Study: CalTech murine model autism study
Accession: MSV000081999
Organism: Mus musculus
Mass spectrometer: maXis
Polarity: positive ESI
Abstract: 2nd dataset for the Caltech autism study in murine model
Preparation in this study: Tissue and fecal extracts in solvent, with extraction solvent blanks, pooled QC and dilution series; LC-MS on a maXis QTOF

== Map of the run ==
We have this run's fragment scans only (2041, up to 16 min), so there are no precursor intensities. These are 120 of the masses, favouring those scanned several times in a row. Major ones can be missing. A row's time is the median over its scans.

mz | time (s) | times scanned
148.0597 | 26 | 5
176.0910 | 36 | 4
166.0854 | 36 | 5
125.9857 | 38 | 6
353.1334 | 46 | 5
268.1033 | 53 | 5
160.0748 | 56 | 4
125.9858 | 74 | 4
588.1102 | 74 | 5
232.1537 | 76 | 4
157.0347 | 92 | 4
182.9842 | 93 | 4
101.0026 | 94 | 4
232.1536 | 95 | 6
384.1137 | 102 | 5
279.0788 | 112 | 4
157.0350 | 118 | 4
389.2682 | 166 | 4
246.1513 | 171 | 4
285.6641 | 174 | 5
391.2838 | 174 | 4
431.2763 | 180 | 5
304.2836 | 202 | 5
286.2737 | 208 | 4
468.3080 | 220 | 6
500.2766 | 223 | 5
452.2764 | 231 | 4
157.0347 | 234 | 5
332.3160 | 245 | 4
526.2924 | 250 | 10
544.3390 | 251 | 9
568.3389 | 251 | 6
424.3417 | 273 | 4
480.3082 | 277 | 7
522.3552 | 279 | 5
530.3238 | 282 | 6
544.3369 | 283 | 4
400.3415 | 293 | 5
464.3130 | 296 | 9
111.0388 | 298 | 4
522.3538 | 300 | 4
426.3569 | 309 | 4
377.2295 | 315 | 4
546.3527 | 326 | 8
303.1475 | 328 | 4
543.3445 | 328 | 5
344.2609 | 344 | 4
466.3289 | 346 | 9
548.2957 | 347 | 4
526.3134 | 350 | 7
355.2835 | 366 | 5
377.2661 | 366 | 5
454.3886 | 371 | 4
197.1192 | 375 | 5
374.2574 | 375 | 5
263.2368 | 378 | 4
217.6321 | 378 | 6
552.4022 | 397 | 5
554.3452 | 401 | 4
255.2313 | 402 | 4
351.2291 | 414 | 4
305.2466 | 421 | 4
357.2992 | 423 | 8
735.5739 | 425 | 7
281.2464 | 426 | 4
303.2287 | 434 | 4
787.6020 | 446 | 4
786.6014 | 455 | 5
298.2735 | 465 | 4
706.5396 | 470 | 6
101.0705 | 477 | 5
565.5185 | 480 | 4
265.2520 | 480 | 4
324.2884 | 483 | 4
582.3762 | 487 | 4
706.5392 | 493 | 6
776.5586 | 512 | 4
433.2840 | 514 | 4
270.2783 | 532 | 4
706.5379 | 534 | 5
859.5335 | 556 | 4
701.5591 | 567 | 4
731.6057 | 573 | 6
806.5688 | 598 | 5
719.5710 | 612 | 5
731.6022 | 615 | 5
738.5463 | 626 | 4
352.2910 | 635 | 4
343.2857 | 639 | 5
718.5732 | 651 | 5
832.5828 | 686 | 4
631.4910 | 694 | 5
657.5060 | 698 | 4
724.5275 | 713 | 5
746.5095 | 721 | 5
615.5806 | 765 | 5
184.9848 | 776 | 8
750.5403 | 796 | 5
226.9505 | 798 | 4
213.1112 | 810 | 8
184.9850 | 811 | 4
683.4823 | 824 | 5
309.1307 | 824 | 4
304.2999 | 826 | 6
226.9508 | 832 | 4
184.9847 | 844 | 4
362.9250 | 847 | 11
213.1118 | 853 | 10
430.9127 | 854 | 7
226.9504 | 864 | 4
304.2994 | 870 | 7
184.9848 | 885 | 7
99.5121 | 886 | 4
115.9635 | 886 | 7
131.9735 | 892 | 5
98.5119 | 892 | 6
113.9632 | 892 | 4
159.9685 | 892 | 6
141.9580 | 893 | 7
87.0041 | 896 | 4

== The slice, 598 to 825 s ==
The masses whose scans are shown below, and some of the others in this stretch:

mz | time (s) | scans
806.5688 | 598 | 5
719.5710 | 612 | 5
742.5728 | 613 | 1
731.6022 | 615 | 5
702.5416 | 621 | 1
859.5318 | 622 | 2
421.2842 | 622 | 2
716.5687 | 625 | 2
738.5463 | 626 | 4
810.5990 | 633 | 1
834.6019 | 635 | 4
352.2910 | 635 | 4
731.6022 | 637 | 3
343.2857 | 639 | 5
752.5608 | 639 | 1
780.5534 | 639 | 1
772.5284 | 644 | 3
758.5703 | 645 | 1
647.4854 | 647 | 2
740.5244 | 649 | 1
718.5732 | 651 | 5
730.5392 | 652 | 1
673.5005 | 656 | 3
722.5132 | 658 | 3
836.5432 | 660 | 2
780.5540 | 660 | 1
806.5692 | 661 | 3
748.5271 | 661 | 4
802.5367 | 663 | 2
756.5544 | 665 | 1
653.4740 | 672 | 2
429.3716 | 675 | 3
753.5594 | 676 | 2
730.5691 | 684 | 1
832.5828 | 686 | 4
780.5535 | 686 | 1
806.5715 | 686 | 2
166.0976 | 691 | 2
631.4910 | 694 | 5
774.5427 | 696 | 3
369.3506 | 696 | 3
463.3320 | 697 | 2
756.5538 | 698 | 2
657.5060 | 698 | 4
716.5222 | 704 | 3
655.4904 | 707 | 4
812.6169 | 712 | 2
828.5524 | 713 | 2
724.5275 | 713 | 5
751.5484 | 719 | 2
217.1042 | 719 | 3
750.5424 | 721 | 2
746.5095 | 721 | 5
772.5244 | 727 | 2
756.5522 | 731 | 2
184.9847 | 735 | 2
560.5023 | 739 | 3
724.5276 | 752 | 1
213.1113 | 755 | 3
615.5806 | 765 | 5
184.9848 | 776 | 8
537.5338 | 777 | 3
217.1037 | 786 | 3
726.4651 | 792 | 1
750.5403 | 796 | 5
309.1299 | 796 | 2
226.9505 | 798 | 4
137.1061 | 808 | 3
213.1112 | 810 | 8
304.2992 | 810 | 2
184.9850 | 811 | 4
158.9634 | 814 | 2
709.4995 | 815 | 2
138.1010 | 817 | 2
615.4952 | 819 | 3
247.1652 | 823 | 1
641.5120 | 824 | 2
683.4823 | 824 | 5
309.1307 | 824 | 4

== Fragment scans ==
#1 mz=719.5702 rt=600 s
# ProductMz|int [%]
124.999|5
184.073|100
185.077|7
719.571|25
Likely formula C39H79N2O7P ([M+H]+, ion C39H80N2O7P+).
Fragment ions: 184.073 C5H15NO4P+; 719.571 precursor

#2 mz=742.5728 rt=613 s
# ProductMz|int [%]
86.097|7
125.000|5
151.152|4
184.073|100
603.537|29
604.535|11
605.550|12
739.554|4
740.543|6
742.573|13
Likely formula C42H80NO7P ([M+H]+, ion C42H81NO7P+). Class: Glycerophospholipids.
Fragment ions: 86.097 C5H12N+; 125.000 C2H6O4P+; 603.537 C39H71O4+; 604.535 C35H75NO4P+; 605.550 C39H73O4+; 742.573 precursor

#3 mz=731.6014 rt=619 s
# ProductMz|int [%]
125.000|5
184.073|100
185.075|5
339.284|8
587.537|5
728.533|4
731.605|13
sphingomyelin; SM 36:1;O2; C41H83N2O6P; [M+H]+.
Fragment ions: 125.000 C2H6O4P+; 184.073 C5H15NO4P+; 731.605 precursor

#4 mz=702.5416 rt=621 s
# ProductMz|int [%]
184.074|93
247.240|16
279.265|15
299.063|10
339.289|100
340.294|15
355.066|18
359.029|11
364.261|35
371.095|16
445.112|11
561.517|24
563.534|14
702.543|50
The ion is C39H77NO7P+. Class: Glycerophospholipids.
Fragment ions: 247.240 C18H31+; 279.265 C19H35O+; 339.289 C21H39O3+; 702.543 precursor

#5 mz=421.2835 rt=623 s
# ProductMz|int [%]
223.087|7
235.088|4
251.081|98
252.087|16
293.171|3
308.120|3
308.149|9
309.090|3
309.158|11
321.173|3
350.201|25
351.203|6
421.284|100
Likely formula C27H36N2O2 ([M+H]+, ion C27H37N2O2+). Class: Anthracenes.
Chance of each structure for C27H36N2O2 [M+H]+: CCCCCCCCNc1ccc(NCCCCC)c2c1C(=O)c1ccccc1C2=O (in silico) (12%); 1-(2-ethylhexylamino)-4-(pentylamino)anthracene-9,10-dione, CCCCCNc1ccc(NCC(CC)CCCC)c2c1C(=O)c1ccccc1C2=O (9%); other (79%)
Fragment ions: 223.087 C14H11N2O+; 251.081 C15H11N2O2+; 309.158 C19H21N2O2+; 421.284 precursor

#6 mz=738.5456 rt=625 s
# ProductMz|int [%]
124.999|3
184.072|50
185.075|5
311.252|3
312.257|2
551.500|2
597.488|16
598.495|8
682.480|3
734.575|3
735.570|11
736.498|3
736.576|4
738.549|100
ether phosphatidylcholine; PC O-34:5; C42H76NO7P; [M+H]+. Sum composition; the individual chains are not resolved.
Fragment ions: 124.999 C2H6O4P+; 184.072 C5H15NO4P+; 551.500 C35H67O4+; 598.495 C35H69NO4P+; 682.480 C38H69NO7P+; 738.549 precursor

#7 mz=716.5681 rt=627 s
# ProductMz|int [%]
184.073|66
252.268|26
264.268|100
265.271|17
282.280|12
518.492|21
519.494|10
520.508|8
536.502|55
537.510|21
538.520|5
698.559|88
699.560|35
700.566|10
Tentative: HexCer 34:1;O3 (C40H77NO9, [M+H]+). Belongs to hexosylceramide.
Fragment ions: 252.268 C17H34N+; 264.268 C18H34N+; 282.280 C18H36NO+; 518.492 C34H64NO2+

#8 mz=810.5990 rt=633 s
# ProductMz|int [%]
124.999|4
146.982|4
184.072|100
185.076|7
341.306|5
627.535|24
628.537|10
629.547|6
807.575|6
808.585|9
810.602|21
Likely formula C46H84NO8P ([M+H]+, ion C46H85NO8P+). Class: Glycerophospholipids.
Fragment ions: 184.072 C5H15NO4P+; 627.535 C41H71O4+; 629.547 C41H73O4+; 810.602 precursor

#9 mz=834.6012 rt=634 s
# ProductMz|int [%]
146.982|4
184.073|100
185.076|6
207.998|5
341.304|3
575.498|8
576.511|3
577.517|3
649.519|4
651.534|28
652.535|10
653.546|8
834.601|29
[M+H]+ of PC 40:6, C48H84NO8P.
Fragment ions: 184.073 C5H15NO4P+; 834.601 precursor

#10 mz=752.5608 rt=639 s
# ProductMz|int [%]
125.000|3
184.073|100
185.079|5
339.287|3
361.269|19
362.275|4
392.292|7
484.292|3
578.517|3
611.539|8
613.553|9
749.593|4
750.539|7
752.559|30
The ion is C43H79NO7P+. Class: Glycerophospholipids.
Fragment ions: 184.073 C5H15NO4P+; 611.539 C41H71O3+; 613.553 C41H73O3+; 752.559 precursor

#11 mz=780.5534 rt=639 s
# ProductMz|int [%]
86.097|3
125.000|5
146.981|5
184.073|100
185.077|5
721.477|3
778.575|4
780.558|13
Likely formula C44H78NO8P ([M+H]+, ion C44H79NO8P+). Class: Glycerophospholipids.
Fragment ions: 125.000 C2H6O4P+; 184.073 C5H15NO4P+; 780.558 precursor

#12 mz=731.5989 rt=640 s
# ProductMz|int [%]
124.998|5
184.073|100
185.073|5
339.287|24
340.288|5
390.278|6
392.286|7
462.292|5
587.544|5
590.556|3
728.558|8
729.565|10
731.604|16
The ion is C41H84N2O6P+. Class: Sphingolipids.
Fragment ions: 184.073 C5H15NO4P+; 339.287 C21H39O3+; 462.292 C23H45NO6P+; 731.604 precursor

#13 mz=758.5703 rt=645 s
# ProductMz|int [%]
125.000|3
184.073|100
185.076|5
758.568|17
Fragments are those of a phosphatidylcholine. Mass fits PC 34:2, C42H80NO8P, as [M+H]+. Sum composition; the individual chains are not resolved.
Fragment ions: 184.073 C5H15NO4P+; 758.568 precursor

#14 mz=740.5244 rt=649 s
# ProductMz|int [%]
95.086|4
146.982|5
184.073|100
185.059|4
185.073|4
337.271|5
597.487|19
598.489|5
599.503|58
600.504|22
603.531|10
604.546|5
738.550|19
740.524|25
The ion is C41H75NO8P+. Class: Glycerophospholipids.
Fragment ions: 184.073 C5H15NO4P+; 337.271 C21H37O3+; 599.503 C39H67O4+; 603.531 C39H71O4+; 740.524 precursor

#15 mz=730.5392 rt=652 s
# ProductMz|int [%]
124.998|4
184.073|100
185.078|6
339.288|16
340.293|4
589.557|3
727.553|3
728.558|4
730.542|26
Fragments are those of a phosphatidylcholine. Mass fits PC 32:2, C40H76NO8P, as [M+H]+.
Fragment ions: 124.998 C2H6O4P+; 184.073 C5H15NO4P+; 339.288 C21H39O3+; 730.542 precursor

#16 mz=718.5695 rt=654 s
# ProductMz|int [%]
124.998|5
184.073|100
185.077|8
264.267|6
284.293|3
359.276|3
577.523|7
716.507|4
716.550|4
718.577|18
ether phosphatidylcholine; PC O-32:1; C40H80NO7P; [M+H]+.
Fragment ions: 184.073 C5H15NO4P+; 264.267 C18H34N+; 718.577 precursor

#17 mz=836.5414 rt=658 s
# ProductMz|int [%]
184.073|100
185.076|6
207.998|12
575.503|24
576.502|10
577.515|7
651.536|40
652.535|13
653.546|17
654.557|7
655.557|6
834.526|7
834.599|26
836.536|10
PS 40:6, C46H78NO10P, [M+H]+; phosphatidylserine by its class-specific fragments.
Fragment ions: 575.503 C37H67O4+; 577.515 C37H69O4+; 836.536 precursor

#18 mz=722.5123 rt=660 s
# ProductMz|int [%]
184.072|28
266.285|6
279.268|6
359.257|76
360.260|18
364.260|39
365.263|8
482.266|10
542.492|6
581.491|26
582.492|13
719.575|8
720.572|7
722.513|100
The ion is C41H73NO7P+. Class: Glycerophospholipids.
Fragment ions: 184.072 C5H15NO4P+; 266.285 C18H36N+; 279.268 C19H35O+; 359.257 C23H35O3+; 482.266 C25H41NO6P+; 542.492 C36H64NO2+; 581.491 C39H65O3+; 722.513 precursor

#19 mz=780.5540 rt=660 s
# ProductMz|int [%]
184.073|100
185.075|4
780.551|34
Likely formula C44H78NO8P ([M+H]+, ion C44H79NO8P+). Class: Glycerophospholipids.
Fragment ions: 184.073 C5H15NO4P+; 780.551 precursor

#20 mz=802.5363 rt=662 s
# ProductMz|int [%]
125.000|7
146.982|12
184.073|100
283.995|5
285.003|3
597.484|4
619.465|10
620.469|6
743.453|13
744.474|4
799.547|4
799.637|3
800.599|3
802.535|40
Elutes with scan 19, and the two masses fit one molecule, C44H78NO8P, as [M+H]+ there and [M+Na]+ here. The ion is then C44H78NNaO8P+.
Fragment ions: 146.982 C2H5NaO4P+; 743.453 C41H69NaO8P+; 802.535 precursor

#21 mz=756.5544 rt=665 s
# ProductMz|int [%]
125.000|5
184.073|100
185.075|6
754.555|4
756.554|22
Fragments are those of a phosphatidylcholine. Mass fits PC 34:3, C42H78NO8P, as [M+H]+.
Fragment ions: 125.000 C2H6O4P+; 184.073 C5H15NO4P+; 756.554 precursor

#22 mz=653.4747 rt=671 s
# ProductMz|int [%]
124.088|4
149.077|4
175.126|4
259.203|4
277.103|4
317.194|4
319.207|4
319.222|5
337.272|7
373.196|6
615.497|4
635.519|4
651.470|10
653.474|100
Unknown.

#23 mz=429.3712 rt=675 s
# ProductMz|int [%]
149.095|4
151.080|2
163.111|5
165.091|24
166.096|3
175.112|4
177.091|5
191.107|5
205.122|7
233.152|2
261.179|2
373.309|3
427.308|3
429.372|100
The ion is C29H49O2+.
Fragment ions: 149.095 C10H13O+; 163.111 C11H15O+; 165.091 C10H13O2+; 175.112 C12H15O+; 177.091 C11H13O2+; 191.107 C12H15O2+; 205.122 C13H17O2+; 233.152 C15H21O2+; 373.309 C25H41O2+; 429.372 precursor

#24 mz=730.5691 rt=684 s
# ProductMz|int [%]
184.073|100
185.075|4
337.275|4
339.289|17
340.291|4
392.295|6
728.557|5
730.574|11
The ion is C41H81NO7P+. Class: Glycerophospholipids.
Fragment ions: 184.073 C5H15NO4P+; 339.289 C21H39O3+; 392.295 C27H38NO+; 730.574 precursor

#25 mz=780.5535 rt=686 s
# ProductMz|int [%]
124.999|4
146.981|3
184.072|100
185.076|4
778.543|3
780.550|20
Likely formula C44H78NO8P ([M+H]+, ion C44H79NO8P+). Class: Glycerophospholipids.
Fragment ions: 184.072 C5H15NO4P+; 780.550 precursor

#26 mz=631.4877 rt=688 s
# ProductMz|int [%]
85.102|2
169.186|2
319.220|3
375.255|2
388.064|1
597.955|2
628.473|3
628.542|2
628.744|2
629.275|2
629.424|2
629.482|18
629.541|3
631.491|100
Best ion formula, uncertain: C39H67O6+. This ion alone may not settle the call.

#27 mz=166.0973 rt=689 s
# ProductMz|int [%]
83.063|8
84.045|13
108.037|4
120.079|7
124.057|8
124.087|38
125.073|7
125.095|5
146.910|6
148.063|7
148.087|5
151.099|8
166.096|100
Likely formula C8H11N3O ([M+H]+, ion C8H12N3O+).
Chance of each structure for C8H11N3O [M+H]+: CC(=O)Nc1cnc(C)nc1C (in silico) (7%); N-(2,5-dimethylpyrimidin-4-yl)acetamide, CC(=O)Nc1nc(C)ncc1C (in silico) (7%); N-(4,6-dimethylpyrimidin-2-yl)acetamide, CC(=O)Nc1nc(C)cc(C)n1 (6%); 1-(4,6-dimethyl-1,3,5-triazin-2-yl)propan-2-one, CC(=O)Cc1nc(C)nc(C)n1 (6%); N-(2,6-dimethylpyrimidin-4-yl)acetamide, CC(=O)Nc1cc(C)nc(C)n1 (in silico) (3%); other (71%)
Fragment ions: 84.045 C4H6NO+; 124.087 C6H10N3+; 148.087 C8H10N3+; 166.096 precursor

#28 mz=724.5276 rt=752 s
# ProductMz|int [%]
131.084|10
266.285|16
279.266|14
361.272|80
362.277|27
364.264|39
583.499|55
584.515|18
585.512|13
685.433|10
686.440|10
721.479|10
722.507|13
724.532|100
Likely formula C41H74NO7P ([M+H]+, ion C41H75NO7P+).
Fragment ions: 131.084 C10H11+; 266.285 C18H36N+; 279.266 C19H35O+; 361.272 C23H37O3+; 364.264 C25H34NO+; 584.515 C35H71NO3P+; 724.532 precursor

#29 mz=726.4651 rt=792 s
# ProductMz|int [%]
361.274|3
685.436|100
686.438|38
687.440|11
Ranked ion formulas (unconfirmed): C35H68NO14+, score 0.51.

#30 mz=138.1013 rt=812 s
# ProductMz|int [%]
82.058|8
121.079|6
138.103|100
Best ion formula, uncertain: C7H12N3+. A better scan would help confirm this.

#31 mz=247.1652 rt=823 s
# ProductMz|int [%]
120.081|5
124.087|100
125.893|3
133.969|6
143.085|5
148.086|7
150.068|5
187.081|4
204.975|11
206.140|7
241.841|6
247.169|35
The ion is C12H19N6+.
Fragment ions: 120.081 C8H10N+; 124.087 C6H10N3+; 148.086 C8H10N3+; 206.140 C10H16N5+

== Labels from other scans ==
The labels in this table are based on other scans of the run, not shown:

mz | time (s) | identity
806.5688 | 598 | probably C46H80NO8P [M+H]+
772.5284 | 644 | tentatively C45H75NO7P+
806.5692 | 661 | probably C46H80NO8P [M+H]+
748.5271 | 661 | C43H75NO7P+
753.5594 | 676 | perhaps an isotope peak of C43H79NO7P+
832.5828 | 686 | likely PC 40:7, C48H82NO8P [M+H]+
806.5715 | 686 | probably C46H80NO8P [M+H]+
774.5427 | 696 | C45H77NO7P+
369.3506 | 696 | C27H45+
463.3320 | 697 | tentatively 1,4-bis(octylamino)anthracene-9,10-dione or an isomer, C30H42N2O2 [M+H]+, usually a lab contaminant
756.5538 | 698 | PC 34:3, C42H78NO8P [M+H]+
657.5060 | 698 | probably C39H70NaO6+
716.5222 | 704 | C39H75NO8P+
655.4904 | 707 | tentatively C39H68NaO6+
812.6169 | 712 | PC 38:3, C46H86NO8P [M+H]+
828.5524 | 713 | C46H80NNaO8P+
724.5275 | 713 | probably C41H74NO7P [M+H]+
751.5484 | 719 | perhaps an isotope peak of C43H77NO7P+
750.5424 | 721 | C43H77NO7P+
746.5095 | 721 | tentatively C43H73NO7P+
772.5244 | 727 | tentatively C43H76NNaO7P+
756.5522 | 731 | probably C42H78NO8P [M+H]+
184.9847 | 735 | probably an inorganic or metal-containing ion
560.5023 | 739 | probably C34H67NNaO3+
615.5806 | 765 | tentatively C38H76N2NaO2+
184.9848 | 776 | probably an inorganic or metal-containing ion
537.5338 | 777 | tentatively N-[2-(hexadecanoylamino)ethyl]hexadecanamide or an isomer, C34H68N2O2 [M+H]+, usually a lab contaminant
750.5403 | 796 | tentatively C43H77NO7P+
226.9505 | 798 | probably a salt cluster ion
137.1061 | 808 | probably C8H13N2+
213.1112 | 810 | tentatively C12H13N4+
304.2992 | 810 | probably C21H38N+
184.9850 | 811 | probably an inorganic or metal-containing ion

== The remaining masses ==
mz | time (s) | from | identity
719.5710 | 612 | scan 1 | probably C39H79N2O7P [M+H]+
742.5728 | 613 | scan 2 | probably C42H80NO7P [M+H]+
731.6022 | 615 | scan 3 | SM 36:1;O2, C41H83N2O6P [M+H]+
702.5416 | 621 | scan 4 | C39H77NO7P+
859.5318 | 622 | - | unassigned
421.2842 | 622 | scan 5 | probably C27H36N2O2 [M+H]+
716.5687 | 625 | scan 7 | tentatively HexCer 34:1;O3 or an isomer, C40H77NO9 [M+H]+
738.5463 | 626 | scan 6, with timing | PC O-34:5, C42H76NO7P [M+H]+, though it may just be [M+Na]+ of the molecule that gives 716.5687 (tentatively HexCer 34:1;O3 or an isomer)
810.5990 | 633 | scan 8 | probably C46H84NO8P [M+H]+
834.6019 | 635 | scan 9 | PC 40:6, C48H84NO8P [M+H]+
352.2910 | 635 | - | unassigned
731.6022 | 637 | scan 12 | C41H84N2O6P+
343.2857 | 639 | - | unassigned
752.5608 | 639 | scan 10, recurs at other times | C43H79NO7P+ (perhaps background, or a peak's tail)
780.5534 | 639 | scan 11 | probably C44H78NO8P [M+H]+
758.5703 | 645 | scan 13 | PC 34:2, C42H80NO8P [M+H]+
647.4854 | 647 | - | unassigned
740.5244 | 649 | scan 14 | C41H75NO8P+
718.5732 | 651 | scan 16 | PC O-32:1, C40H80NO7P [M+H]+
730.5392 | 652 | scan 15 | PC 32:2, C40H76NO8P [M+H]+
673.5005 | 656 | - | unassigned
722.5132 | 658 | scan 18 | C41H73NO7P+
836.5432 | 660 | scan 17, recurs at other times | PS 40:6, C46H78NO10P [M+H]+ (perhaps background, or a peak's tail)
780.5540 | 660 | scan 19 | probably C44H78NO8P [M+H]+
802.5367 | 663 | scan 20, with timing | probably [M+Na]+ of the molecule that gives 780.5540 (C44H78NO8P)
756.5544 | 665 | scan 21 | PC 34:3, C42H78NO8P [M+H]+
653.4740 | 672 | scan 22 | unassigned
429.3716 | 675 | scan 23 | C29H49O2+
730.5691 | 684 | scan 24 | C41H81NO7P+
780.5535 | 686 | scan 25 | probably C44H78NO8P [M+H]+
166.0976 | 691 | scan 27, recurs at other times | probably C8H11N3O [M+H]+ (perhaps background, or a peak's tail)
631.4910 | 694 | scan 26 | tentatively C39H67O6+
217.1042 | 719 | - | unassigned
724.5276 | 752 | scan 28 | probably C41H74NO7P [M+H]+
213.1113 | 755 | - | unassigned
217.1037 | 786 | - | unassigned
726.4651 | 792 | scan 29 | unassigned
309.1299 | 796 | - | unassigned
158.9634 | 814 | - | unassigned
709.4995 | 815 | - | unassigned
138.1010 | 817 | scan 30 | tentatively C7H12N3+
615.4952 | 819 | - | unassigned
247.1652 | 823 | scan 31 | C12H19N6+
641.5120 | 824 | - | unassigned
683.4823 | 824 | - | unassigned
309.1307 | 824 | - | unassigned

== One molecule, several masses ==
- At 660 s, 2 masses probably come from one molecule, C44H78NO8P: 780.5540 [M+H]+ and 802.5367 [M+Na]+.